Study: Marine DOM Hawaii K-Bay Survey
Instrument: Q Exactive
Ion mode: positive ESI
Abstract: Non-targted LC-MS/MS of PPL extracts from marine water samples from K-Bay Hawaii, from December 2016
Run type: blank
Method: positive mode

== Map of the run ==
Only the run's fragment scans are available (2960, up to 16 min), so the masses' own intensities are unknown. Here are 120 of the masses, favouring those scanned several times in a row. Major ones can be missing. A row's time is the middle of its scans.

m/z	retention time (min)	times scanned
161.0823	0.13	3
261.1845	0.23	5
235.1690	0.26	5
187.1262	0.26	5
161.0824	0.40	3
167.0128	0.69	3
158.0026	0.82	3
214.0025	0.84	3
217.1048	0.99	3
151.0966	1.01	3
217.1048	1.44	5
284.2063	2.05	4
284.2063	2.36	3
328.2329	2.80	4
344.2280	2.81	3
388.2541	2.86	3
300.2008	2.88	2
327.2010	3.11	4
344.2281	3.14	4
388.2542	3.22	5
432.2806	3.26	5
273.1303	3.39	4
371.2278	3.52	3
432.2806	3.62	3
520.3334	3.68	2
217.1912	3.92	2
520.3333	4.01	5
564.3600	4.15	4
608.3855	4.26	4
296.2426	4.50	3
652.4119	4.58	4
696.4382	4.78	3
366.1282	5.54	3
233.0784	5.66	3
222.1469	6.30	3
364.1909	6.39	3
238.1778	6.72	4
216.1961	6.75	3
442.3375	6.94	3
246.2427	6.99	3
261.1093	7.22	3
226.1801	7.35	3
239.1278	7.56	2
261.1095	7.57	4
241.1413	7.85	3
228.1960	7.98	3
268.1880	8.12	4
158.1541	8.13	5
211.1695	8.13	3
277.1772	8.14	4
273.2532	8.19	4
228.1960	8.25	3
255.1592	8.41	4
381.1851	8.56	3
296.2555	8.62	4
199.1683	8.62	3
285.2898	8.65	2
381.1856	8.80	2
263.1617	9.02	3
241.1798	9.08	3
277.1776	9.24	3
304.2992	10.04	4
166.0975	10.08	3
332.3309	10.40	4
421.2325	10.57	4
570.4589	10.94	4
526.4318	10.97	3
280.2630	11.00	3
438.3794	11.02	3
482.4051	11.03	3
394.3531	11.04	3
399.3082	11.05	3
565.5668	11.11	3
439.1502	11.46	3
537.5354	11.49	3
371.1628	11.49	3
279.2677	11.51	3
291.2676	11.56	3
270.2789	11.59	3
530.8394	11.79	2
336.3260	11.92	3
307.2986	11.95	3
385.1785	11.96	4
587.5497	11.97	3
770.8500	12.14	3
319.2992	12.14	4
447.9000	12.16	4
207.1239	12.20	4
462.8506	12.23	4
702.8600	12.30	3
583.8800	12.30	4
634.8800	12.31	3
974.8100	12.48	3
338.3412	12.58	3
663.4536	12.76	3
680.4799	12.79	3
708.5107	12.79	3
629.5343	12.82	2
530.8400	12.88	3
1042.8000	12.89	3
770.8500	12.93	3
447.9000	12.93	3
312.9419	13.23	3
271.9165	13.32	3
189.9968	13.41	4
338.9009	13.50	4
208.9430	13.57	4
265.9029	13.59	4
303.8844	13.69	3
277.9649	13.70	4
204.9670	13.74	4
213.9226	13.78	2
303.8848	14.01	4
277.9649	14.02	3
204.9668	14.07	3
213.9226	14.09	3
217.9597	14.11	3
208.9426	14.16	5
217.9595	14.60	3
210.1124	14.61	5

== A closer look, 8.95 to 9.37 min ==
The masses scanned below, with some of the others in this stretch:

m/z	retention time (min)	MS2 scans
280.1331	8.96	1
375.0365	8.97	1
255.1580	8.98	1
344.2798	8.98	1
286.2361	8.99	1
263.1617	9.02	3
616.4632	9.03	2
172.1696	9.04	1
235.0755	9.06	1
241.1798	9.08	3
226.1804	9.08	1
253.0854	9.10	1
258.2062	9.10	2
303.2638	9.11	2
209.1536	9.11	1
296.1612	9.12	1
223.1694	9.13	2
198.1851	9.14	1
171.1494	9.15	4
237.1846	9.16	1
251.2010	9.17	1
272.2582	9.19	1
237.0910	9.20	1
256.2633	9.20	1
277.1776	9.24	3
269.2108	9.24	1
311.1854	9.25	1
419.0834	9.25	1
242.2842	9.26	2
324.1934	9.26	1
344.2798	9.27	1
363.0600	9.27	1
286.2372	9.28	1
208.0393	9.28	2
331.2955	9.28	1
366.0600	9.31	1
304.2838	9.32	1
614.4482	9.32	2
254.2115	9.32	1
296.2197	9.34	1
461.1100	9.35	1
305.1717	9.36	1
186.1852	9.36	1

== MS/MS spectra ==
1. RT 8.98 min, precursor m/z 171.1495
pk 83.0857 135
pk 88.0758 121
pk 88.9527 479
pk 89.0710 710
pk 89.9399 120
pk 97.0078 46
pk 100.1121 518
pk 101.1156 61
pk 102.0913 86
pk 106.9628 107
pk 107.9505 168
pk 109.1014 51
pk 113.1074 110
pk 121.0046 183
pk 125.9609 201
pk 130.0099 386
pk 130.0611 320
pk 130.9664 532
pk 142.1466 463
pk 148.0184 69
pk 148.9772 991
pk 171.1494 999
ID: Ion C9H19N2O+, likely [M+H]+ of C9H18N2O; structure open. Much of the strong signal is not assigned to this ion.

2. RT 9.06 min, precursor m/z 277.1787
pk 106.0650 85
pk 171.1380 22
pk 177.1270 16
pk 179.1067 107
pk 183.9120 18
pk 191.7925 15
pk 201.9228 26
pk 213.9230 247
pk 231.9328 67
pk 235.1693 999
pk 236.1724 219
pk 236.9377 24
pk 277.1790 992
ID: Ion C17H25O3+, likely [M+H]+ of C17H24O3; structure open. A better scan would help confirm this.
Fragment ions: 179.1067: C11H15O2+ | 235.1693: C15H23O2+ | 277.1790: C17H25O3+ precursor
Possible structures for C17H24O3 [M+H]+ (probability): 4-(2,6-dimethoxy-4-pentylphenyl)but-3-en-2-one, CCCCCc1cc(OC)c(C=CC(C)=O)c(OC)c1, p=0.12 | other, p=0.88

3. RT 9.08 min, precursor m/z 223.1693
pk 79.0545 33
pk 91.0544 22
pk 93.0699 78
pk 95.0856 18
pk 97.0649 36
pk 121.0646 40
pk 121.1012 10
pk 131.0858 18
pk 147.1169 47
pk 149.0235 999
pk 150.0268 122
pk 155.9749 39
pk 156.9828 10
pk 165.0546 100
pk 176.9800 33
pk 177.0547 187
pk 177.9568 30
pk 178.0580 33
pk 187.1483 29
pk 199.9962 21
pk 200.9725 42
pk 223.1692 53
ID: The ion is C14H23O2+. Another ion of the same compound would help confirm this. Much of the strong signal is not assigned to this ion.

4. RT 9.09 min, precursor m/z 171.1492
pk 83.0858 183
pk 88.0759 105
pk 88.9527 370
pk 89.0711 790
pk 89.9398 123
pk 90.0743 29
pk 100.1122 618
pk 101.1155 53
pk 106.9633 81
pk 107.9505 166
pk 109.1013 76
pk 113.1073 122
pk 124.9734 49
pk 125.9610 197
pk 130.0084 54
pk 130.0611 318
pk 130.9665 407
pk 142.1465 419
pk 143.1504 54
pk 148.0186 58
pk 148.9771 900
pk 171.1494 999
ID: Ion C9H19N2O+, likely [M+H]+ of C9H18N2O; structure open.

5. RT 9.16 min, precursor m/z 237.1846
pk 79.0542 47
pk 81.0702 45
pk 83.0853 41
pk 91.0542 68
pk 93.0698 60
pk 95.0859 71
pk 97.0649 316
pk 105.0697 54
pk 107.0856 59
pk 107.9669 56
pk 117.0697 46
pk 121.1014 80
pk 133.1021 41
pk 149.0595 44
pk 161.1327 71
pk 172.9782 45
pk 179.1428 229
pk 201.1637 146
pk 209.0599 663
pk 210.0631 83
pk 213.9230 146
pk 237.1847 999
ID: The ion is C15H25O2+.
Fragment ions: 79.0542: C6H7+ | 81.0702: C6H9+ | 83.0853: C6H11+ | 91.0542: C7H7+ | 93.0698: C7H9+ | 95.0859: C7H11+ | 97.0649: C6H9O+ | 105.0697: C8H9+ | 107.0856: C8H11+ | 117.0697: C9H9+ | 121.1014: C9H13+ | 133.1021: C10H13+ | 161.1327: C12H17+ | 179.1428: C12H19O+ | 201.1637: C15H21+ | 237.1847: C15H25O2+ precursor

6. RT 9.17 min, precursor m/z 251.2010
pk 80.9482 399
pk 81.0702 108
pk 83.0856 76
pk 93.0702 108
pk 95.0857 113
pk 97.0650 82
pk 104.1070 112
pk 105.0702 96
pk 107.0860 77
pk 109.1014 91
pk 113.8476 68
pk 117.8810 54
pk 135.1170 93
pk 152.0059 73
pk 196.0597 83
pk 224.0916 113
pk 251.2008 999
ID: Best ion formula, uncertain: C16H27O2+.

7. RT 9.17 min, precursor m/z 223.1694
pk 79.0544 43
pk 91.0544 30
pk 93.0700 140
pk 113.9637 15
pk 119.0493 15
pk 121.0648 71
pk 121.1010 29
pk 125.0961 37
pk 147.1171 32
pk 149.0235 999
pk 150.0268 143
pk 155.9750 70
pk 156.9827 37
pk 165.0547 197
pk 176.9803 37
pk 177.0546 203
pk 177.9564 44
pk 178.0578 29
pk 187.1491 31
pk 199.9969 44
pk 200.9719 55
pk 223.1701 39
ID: The ion is C14H23O2+. A better scan would help confirm this. Much of the strong signal is not assigned to this ion.

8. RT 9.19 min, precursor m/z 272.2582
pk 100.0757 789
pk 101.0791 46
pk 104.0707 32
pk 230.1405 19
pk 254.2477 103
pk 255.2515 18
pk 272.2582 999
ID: Ion C16H34NO2+, likely [M+H]+ of C16H33NO2; structure open.
Fragment ions: 100.0757: C5H10NO+ | 104.0707: C4H10NO2+ | 254.2477: C16H32NO+ | 272.2582: C16H34NO2+ precursor
Possible structures for C16H33NO2 [M+H]+ (probability): 4-dodecyl-4-oxidomorpholin-4-ium, CCCCCCCCCCCC[N+]1([O-])CCOCC1, p=0.23 | other, p=0.77

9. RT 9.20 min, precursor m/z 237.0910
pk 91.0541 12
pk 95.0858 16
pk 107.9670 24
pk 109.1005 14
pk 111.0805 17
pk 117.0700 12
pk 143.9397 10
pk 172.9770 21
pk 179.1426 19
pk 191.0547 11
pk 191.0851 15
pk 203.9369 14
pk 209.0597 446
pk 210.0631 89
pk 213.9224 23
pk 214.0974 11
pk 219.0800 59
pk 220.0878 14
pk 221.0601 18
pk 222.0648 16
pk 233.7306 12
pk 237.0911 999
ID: Ion C16H13O2+, likely [M+H]+ of C16H12O2; structure open.
Fragment ions: 209.0597: C14H9O2+ | 219.0800: C16H11O+ | 221.0601: C15H9O2+ | 237.0911: C16H13O2+ precursor
Possible structures for C16H12O2 [M+H]+ (probability): 1-prop-2-enylxanthen-9-one, C=CCc1cccc2oc3ccccc3c(=O)c12, p=0.25 | 2-Ethylanthraquinone, CCc1ccc2c(c1)C(=O)c1ccccc1C2=O, p=0.22 | 4-prop-2-enylxanthen-9-one, C=CCc1cccc2c(=O)c3ccccc3oc12, p=0.10 | other, p=0.43

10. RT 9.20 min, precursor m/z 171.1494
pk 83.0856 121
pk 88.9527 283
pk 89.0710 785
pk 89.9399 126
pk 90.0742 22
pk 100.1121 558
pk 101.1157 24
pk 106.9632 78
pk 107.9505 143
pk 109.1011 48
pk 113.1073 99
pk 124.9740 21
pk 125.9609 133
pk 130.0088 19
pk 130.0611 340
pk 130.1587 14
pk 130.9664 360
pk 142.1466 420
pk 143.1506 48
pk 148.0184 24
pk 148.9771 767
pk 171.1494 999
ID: Ion C9H19N2O+, likely [M+H]+ of C9H18N2O; structure open.

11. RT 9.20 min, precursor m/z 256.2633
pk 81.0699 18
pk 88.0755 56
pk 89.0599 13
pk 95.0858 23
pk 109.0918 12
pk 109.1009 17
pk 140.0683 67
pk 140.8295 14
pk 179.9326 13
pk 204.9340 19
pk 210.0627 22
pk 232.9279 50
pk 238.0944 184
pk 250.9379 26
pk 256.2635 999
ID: The ion is C16H34NO+. A better scan would help confirm this.

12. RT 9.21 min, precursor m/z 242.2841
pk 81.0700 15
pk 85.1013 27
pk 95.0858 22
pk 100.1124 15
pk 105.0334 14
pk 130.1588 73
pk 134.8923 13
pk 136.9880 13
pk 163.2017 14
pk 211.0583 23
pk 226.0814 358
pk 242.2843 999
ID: The ion is C16H36N+.

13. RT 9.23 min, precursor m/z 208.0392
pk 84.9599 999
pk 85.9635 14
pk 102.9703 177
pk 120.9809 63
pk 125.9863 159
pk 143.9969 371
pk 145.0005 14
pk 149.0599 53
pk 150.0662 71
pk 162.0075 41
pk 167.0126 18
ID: Likely calcium adduct ion: CaC7H10N3O2+.

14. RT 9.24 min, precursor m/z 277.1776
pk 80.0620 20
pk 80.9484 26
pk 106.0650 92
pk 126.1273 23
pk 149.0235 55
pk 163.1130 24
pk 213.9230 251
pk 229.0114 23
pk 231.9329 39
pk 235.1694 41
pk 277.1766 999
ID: Best ion formula, uncertain: C15H26NaO3+. A better scan would help confirm this.

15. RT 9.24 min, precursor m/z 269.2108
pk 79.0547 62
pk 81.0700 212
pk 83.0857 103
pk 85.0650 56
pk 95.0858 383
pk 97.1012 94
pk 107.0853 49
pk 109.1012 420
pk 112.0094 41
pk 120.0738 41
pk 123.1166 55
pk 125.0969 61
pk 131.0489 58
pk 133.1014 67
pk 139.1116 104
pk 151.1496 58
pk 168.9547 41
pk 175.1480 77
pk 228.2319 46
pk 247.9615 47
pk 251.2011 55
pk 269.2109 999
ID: Best ion formula, uncertain: C16H29O3+. Another ion of the same compound would help confirm this.
Fragment ions: 79.0547: C6H7+ | 81.0700: C6H9+ | 83.0857: C6H11+ | 85.0650: C5H9O+ | 95.0858: C7H11+ | 97.1012: C7H13+ | 107.0853: C8H11+ | 109.1012: C8H13+ | 123.1166: C9H15+ | 125.0969: C8H13O+ | 133.1014: C10H13+ | 139.1116: C9H15O+ | 175.1480: C13H19+ | 251.2011: C16H27O2+ | 269.2109: C16H29O3+ precursor

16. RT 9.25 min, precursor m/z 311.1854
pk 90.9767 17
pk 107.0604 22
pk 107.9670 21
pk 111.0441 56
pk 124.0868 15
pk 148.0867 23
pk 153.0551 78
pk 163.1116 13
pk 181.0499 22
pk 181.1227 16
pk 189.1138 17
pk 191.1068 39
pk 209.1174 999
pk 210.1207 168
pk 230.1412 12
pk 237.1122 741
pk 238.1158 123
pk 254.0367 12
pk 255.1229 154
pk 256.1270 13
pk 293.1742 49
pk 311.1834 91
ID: Ion C17H27O5+, likely [M+H]+ of C17H26O5; structure open.
Fragment ions: 111.0441: C6H7O2+ | 153.0551: C8H9O3+ | 209.1174: C12H17O3+ | 237.1122: C13H17O4+ | 255.1229: C13H19O5+ | 293.1742: C17H25O4+ | 311.1834: C17H27O5+ precursor

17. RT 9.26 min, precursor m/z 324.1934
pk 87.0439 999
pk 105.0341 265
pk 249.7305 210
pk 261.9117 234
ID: The ion is C16H31KNO3+. Another ion of the same compound would help confirm this.
Fragment ions: 87.0439: C4H7O2+ | 105.0341: C7H5O+

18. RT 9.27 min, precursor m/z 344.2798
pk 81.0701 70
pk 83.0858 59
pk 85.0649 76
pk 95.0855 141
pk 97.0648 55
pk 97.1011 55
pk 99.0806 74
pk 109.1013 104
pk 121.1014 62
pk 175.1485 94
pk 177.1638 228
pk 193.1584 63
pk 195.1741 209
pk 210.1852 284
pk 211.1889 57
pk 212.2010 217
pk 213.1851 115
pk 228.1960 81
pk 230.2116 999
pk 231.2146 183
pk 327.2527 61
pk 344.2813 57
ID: The ion is C19H38NO4+.
Fragment ions: 81.0701: C6H9+ | 83.0858: C6H11+ | 85.0649: C5H9O+ | 95.0855: C7H11+ | 97.0648: C6H9O+ | 97.1011: C7H13+ | 99.0806: C6H11O+ | 109.1013: C8H13+ | 121.1014: C9H13+ | 175.1485: C13H19+ | 177.1638: C13H21+ | 195.1741: C13H23O+ | 210.1852: C13H24NO+ | 212.2010: C13H26NO+ | 213.1851: C13H25O2+ | 228.1960: C13H26NO2+ | 230.2116: C13H28NO2+ | 327.2527: C19H35O4+ | 344.2813: C19H38NO4+ precursor

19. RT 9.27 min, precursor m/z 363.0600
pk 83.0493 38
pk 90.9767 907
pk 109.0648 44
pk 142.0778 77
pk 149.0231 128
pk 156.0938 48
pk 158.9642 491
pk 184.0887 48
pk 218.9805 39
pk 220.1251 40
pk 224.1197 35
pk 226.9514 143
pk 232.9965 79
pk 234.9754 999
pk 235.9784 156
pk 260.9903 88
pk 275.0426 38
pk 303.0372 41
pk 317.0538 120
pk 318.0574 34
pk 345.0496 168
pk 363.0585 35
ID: Precursor loses H2O to 345.0496, CH2O2 to 317.0538.

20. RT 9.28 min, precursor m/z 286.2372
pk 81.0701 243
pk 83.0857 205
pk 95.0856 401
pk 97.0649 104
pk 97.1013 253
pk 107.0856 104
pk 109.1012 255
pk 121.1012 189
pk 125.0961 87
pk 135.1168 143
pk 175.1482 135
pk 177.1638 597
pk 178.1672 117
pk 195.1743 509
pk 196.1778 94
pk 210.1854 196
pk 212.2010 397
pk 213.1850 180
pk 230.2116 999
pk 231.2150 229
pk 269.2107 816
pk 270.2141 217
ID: The ion is C16H32NO3+.
Fragment ions: 81.0701: C6H9+ | 83.0857: C6H11+ | 95.0856: C7H11+ | 97.0649: C6H9O+ | 97.1013: C7H13+ | 107.0856: C8H11+ | 109.1012: C8H13+ | 121.1012: C9H13+ | 125.0961: C8H13O+ | 135.1168: C10H15+ | 175.1482: C13H19+ | 177.1638: C13H21+ | 195.1743: C13H23O+ | 210.1854: C13H24NO+ | 212.2010: C13H26NO+ | 213.1850: C13H25O2+ | 230.2116: C13H28NO2+ | 269.2107: C16H29O3+

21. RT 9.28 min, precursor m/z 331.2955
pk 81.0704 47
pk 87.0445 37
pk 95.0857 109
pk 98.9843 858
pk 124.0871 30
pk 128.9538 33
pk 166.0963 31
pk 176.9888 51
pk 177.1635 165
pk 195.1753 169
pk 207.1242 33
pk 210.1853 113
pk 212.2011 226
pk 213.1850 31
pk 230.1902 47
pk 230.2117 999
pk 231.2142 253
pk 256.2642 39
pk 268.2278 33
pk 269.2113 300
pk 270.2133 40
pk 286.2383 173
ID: Precursor loses C2H7N to 286.2383. Low-mass fragments fit 95.0857 C7H11+.

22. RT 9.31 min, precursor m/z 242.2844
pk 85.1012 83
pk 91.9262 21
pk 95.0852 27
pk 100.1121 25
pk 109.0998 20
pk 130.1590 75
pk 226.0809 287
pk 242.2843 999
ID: The ion is C16H36N+.

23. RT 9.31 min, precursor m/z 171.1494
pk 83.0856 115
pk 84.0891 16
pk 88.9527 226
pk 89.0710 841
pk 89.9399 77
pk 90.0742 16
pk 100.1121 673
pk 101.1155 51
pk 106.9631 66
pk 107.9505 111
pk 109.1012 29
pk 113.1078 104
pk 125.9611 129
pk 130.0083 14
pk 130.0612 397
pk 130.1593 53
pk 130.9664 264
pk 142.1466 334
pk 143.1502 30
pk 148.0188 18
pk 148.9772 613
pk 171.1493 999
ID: Ion C9H19N2O+, likely [M+H]+ of C9H18N2O; structure open.
Fragment ions: 83.0856: C6H11+ | 89.0710: C3H9N2O+ | 100.1121: C6H14N+ | 113.1078: C6H13N2+ | 171.1493: C9H19N2O+ precursor
Possible structures for C9H18N2O [M+H]+ (probability): 2-amino-N-cyclohexylpropanamide, CC(N)C(=O)NC1CCCCC1, p=0.20 | 1-Cyclohexyl-3-ethylurea, CCNC(=O)NC1CCCCC1, p=0.08 | other, p=0.72

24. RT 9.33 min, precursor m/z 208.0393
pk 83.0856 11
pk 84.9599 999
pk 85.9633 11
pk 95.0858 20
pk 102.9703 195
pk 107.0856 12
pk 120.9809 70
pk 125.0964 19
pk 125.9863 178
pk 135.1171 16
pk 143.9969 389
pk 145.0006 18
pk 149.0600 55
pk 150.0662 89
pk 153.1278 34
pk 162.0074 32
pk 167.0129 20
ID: Likely calcium adduct ion: CaC7H10N3O2+.

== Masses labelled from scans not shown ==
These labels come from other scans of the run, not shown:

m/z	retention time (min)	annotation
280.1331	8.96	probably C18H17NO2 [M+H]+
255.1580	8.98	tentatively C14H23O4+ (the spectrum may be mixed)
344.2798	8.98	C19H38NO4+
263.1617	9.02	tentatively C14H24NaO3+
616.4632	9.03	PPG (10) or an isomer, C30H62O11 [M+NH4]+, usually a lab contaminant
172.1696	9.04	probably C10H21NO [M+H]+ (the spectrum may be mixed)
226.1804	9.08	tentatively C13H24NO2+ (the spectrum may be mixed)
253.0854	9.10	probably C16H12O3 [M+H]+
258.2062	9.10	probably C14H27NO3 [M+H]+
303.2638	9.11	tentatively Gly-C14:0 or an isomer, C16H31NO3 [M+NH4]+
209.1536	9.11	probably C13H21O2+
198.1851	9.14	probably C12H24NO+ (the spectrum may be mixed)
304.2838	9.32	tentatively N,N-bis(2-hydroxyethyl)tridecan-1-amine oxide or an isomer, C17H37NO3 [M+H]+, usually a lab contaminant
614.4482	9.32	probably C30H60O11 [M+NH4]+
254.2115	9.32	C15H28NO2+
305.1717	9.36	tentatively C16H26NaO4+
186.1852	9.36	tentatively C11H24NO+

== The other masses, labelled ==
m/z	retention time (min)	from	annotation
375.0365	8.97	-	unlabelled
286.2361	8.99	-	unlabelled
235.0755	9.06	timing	probably [M+H-H2O]+ of the molecule that gives 253.0854 (C16H12O3)
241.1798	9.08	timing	probably [M+H-NH3]+ of the molecule that gives 258.2062 (C14H27NO3)
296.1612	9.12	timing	probably [M+K]+ of the molecule that gives 258.2062 (C14H27NO3)
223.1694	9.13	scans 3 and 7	probably C14H23O2+ (the spectrum may be mixed)
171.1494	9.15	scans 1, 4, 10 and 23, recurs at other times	probably C9H18N2O [M+H]+ (the spectrum may be mixed) (perhaps background, or a peak's tail)
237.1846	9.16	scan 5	C15H25O2+
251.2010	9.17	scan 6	tentatively C16H27O2+
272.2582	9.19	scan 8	probably C16H33NO2 [M+H]+
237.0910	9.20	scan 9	probably C16H12O2 [M+H]+
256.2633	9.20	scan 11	probably C16H34NO+
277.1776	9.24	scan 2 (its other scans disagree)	probably C17H24O3 [M+H]+
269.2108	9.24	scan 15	tentatively C16H29O3+
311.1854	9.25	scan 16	probably C17H26O5 [M+H]+
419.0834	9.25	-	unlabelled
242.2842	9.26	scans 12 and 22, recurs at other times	probably C16H36N+ (perhaps background, or a peak's tail)
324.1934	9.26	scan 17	probably C16H31KNO3+
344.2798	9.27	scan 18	C19H38NO4+
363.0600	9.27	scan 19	unlabelled
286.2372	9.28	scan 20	C16H32NO3+
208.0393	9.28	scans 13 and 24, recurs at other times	probably a calcium adduct ion (perhaps background, or a peak's tail)
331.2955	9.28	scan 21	unlabelled
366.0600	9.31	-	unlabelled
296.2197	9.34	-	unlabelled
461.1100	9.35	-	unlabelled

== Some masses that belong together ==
- At 9.10 min, 2 masses probably come from one molecule, C16H12O3: 253.0854 [M+H]+ and 235.0755 [M+H-H2O]+.
- At 9.10 min, 3 masses probably come from one molecule, C14H27NO3: 258.2062 [M+H]+, 296.1612 [M+K]+ and 241.1798 [M+H-NH3]+.